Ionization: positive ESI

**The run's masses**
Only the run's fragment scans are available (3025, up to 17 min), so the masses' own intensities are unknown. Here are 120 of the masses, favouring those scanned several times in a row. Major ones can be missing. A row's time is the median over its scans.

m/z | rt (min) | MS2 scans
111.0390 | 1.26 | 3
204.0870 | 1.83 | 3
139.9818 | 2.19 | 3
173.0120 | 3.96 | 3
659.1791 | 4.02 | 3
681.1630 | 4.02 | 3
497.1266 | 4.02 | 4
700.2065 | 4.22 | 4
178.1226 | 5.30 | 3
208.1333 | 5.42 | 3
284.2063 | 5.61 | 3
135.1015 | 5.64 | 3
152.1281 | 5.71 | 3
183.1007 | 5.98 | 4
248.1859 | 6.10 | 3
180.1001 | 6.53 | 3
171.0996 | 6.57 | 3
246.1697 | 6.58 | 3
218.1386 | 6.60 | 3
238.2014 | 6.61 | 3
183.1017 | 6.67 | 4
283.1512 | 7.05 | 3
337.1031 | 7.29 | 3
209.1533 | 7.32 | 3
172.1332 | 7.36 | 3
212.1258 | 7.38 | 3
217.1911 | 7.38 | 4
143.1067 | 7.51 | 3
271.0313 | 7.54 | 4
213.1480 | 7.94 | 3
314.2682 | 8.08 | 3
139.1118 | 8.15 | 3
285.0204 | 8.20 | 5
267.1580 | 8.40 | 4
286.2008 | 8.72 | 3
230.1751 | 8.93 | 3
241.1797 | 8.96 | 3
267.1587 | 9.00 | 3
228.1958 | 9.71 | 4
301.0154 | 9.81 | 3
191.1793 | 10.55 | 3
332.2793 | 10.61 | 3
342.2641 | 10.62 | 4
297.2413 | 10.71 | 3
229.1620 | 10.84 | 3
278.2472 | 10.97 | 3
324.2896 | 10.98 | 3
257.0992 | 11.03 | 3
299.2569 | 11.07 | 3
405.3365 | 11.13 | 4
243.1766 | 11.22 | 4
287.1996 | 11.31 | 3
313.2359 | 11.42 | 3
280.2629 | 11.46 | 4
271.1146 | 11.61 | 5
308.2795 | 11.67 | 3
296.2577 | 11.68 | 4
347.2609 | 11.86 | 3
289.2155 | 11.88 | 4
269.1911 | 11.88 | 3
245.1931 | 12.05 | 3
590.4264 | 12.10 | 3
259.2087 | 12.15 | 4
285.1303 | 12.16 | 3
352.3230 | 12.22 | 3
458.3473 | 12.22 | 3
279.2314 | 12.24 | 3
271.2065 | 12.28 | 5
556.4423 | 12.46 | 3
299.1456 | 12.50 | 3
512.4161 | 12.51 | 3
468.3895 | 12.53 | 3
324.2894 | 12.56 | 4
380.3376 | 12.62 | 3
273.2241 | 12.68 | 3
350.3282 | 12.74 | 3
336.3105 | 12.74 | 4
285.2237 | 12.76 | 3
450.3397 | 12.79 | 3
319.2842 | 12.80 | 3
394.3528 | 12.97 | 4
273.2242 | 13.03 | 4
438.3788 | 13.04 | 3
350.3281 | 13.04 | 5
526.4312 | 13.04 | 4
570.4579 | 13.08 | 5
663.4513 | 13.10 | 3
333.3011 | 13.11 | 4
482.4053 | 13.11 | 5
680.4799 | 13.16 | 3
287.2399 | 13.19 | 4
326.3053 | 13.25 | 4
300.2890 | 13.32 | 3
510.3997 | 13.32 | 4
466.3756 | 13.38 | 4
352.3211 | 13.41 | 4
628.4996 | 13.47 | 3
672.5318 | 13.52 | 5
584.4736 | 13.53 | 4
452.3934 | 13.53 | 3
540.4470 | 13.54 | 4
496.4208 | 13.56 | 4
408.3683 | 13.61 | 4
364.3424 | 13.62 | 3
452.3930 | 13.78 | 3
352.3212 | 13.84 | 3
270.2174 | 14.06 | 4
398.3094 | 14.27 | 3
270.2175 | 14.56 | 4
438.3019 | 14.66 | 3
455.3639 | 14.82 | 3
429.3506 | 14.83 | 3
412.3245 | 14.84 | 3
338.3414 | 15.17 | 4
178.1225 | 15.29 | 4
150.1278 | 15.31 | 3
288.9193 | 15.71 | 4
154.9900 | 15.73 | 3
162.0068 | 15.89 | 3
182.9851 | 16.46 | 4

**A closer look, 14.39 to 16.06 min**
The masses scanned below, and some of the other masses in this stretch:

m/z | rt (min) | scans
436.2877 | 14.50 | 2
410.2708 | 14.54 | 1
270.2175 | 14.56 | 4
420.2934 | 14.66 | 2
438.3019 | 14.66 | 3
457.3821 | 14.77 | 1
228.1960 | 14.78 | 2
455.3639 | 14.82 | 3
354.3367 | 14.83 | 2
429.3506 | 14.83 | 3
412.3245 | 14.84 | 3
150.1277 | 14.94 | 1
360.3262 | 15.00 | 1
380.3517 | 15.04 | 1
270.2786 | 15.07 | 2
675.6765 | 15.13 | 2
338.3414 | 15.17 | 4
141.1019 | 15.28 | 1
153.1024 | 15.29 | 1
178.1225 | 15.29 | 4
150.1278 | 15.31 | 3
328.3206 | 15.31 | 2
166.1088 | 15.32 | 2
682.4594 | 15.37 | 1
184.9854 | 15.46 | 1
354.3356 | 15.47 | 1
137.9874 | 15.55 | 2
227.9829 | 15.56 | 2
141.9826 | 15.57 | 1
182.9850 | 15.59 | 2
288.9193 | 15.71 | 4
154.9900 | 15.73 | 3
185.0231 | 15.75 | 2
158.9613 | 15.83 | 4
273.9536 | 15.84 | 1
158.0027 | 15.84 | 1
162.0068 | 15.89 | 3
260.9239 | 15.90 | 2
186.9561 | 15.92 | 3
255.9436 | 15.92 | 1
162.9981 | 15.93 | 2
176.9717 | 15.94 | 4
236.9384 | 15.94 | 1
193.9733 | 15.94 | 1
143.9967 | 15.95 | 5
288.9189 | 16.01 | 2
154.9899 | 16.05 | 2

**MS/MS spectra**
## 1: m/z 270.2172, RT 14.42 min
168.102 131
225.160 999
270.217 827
Likely formula C14H27N3O2 ([M+H]+, ion C14H28N3O2+). Confidence 0.85.
Peaks:
168.102: C9H14NO2+
225.160: C12H21N2O2+ (loss of C2H7N)
270.217: precursor

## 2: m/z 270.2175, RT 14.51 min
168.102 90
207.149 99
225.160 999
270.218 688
Likely formula C14H27N3O2 ([M+H]+, ion C14H28N3O2+). Confidence 0.88.
Peaks:
168.102: C9H14NO2+
207.149: C12H19N2O+
225.160: C12H21N2O2+ (loss of C2H7N)
270.218: precursor

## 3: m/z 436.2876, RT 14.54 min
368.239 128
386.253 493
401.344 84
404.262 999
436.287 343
Best ion formula, uncertain: C25H42NO3S+. Confidence 0.89.
Possible structures for C25H41NO3S [M+H]+ (probability):
CCCCCCCCCC(=O)Nc1sc2c(c1C(=O)OC)CCC(C(C)(C)CC)C2 (0.08)
CCCCCCCCCCC(=O)Nc1sc2c(c1C(=O)OC)CCC(C(C)(C)C)C2 (0.05)
not listed (0.87)
Peaks:
368.239: C24H34NS+
386.253: C24H36NOS+
404.262: C24H38NO2S+ (loss of CH4O)
436.287: precursor

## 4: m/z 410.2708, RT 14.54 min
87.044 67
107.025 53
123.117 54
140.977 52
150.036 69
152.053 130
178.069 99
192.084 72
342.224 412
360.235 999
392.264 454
Likely formula C23H39NO3S ([M+H]+, ion C23H40NO3S+). Confidence 0.87.
Peaks:
87.044: C4H7O2+
123.117: C9H15+
150.036: C8H8NS+
152.053: C8H10NS+
178.069: C10H12NS+
192.084: C11H14NS+
342.224: C22H32NS+
360.235: C22H34NOS+
392.264: C23H38NO2S+ (loss of H2O)

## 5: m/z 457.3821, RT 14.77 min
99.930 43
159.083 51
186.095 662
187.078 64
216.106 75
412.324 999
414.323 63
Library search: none. Candidate ion formulas, none certain: C26H53N2O2S+ 0.10. Precursor loses C2H7N to 412.324.

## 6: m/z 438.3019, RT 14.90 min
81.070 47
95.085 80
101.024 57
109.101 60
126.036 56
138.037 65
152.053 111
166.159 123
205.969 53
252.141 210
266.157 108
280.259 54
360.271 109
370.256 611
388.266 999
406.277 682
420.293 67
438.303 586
Best ion formula, uncertain: C25H44NO3S+. A better scan would help confirm this. Confidence 0.54.
Peaks:
81.070: C6H9+
95.085: C7H11+
101.024: C4H5O3+
109.101: C8H13+
138.037: C7H8NS+
152.053: C8H10NS+
166.159: C11H20N+
252.141: C14H22NOS+
266.157: C15H24NOS+
360.271: C23H38NS+ (loss of C2H6O3)
370.256: C24H36NS+
388.266: C24H38NOS+
406.277: C24H40NO2S+ (loss of CH4O)
420.293: C25H42NO2S+ (loss of H2O)
438.303: precursor

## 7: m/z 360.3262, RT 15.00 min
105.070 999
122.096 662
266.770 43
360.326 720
Likely formula C24H41NO ([M+H]+, ion C24H42NO+). Confidence 0.73.
Peaks:
105.070: C8H9+
122.096: C8H12N+
360.326: precursor

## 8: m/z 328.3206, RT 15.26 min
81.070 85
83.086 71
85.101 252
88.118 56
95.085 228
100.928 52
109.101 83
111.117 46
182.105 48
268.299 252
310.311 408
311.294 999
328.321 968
[M+H]+ of C20H41NO2; probably NAE 18:0, CCCCCCCCCCCCCCCCCC(=O)NCCO or a near isomer. Confidence 0.80. Class: Organonitrogen compounds.
Peaks:
81.070: C6H9+
83.086: C6H11+
85.101: C6H13+
95.085: C7H11+
109.101: C8H13+
111.117: C8H15+
268.299: C18H38N+ (loss of C2H4O2)
310.311: C20H40NO+ (loss of H2O)
311.294: C20H39O2+ (loss of NH3)
328.321: precursor

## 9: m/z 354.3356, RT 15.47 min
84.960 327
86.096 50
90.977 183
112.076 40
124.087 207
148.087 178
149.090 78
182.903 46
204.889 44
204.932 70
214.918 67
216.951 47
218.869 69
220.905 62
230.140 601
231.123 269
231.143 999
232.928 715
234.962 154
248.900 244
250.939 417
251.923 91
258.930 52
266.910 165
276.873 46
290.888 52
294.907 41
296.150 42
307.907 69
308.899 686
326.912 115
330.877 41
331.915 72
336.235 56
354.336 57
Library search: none. Formula: undetermined. Small ions: 148.087 C8H10N3+, 86.096 C5H12N+.

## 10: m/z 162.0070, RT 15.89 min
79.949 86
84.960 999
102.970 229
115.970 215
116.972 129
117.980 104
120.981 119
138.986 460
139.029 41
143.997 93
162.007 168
Reads as inorganic or metal-containing ion. Confidence 0.80.

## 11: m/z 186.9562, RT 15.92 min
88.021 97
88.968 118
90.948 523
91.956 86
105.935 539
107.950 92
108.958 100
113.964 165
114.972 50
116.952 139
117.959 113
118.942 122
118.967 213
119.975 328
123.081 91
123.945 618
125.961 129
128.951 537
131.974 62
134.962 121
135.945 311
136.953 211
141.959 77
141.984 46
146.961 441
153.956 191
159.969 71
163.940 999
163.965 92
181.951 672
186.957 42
Reads as inorganic or metal-containing ion. Confidence 0.80.

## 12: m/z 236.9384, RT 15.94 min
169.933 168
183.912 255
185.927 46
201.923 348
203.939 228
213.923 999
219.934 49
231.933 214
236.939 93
Reads as inorganic or metal-containing ion. Confidence 0.80.

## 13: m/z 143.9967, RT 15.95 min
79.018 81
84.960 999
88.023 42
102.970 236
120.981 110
Likely calcium adduct ion: CaC3H6NO3+. Confidence 0.58.

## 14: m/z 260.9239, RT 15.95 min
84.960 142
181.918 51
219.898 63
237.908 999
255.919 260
Reads as inorganic or metal-containing ion. Confidence 0.80.

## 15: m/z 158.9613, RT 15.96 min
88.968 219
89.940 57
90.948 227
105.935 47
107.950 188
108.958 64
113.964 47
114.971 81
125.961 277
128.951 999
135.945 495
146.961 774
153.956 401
Reads as salt cluster ion. Confidence 0.80.

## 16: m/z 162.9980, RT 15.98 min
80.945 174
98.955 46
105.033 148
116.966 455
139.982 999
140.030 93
Reads as inorganic or metal-containing ion. Confidence 0.80.

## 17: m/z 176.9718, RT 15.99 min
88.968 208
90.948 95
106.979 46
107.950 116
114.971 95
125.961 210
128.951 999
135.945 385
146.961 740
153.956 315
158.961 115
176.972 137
Reads as inorganic or metal-containing ion. Confidence 0.80.

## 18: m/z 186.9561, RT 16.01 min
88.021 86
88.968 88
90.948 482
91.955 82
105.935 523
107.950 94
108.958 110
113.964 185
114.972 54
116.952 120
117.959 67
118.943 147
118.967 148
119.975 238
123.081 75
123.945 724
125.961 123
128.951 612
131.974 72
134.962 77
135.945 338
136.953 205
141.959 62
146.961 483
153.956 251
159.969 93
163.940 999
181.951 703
Reads as inorganic or metal-containing ion. Confidence 0.80.

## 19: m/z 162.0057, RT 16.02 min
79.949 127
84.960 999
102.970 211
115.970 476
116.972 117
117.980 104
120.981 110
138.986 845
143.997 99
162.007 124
Reads as inorganic or metal-containing ion. Confidence 0.80.

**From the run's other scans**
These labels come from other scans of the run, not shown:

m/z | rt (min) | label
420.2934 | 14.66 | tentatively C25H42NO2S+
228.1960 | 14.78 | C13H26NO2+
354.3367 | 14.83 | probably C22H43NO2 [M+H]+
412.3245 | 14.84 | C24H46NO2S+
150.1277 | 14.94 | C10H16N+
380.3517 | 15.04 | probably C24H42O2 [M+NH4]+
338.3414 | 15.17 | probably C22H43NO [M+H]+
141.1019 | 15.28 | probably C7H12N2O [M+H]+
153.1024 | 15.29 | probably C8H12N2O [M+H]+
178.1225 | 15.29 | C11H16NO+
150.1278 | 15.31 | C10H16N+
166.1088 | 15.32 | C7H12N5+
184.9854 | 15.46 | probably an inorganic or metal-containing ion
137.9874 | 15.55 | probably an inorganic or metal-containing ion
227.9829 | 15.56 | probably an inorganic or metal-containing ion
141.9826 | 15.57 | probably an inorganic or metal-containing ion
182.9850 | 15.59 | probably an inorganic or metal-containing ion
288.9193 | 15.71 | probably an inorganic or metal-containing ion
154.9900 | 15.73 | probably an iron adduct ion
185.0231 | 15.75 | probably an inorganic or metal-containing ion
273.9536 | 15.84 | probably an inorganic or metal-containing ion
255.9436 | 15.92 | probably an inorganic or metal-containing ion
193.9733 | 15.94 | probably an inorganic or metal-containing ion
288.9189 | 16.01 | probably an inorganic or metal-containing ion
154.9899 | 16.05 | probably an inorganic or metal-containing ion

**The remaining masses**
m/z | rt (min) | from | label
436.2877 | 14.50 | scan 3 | tentatively C25H42NO3S+
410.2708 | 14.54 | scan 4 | probably C23H39NO3S [M+H]+
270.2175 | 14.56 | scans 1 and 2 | probably C14H27N3O2 [M+H]+
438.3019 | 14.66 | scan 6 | tentatively C25H44NO3S+
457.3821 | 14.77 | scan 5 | unknown
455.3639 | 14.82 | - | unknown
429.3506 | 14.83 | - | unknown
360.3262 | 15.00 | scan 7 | probably C24H41NO [M+H]+
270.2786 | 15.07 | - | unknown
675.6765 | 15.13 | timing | probably [2M+H]+ of the molecule that gives 338.3414 (C22H43NO)
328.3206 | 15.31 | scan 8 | likely NAE 18:0 or an isomer, C20H41NO2 [M+H]+
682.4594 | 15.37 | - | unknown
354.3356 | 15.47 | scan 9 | unknown
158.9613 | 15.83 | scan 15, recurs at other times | probably a salt cluster ion (perhaps background, or a peak's tail)
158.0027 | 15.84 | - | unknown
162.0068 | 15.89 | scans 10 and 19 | probably an inorganic or metal-containing ion
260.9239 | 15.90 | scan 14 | probably an inorganic or metal-containing ion
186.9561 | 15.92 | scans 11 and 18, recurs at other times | probably an inorganic or metal-containing ion (perhaps background, or a peak's tail)
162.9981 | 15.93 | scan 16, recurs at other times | probably an inorganic or metal-containing ion (perhaps background, or a peak's tail)
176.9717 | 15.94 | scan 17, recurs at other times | probably an inorganic or metal-containing ion (perhaps background, or a peak's tail)
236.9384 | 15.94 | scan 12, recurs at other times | probably an inorganic or metal-containing ion (perhaps background, or a peak's tail)
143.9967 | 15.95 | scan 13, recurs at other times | probably a calcium adduct ion (perhaps background, or a peak's tail)

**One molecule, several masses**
- At 15.17 min, 2 masses probably come from one molecule, C22H43NO: 338.3414 [M+H]+ and 675.6765 [2M+H]+.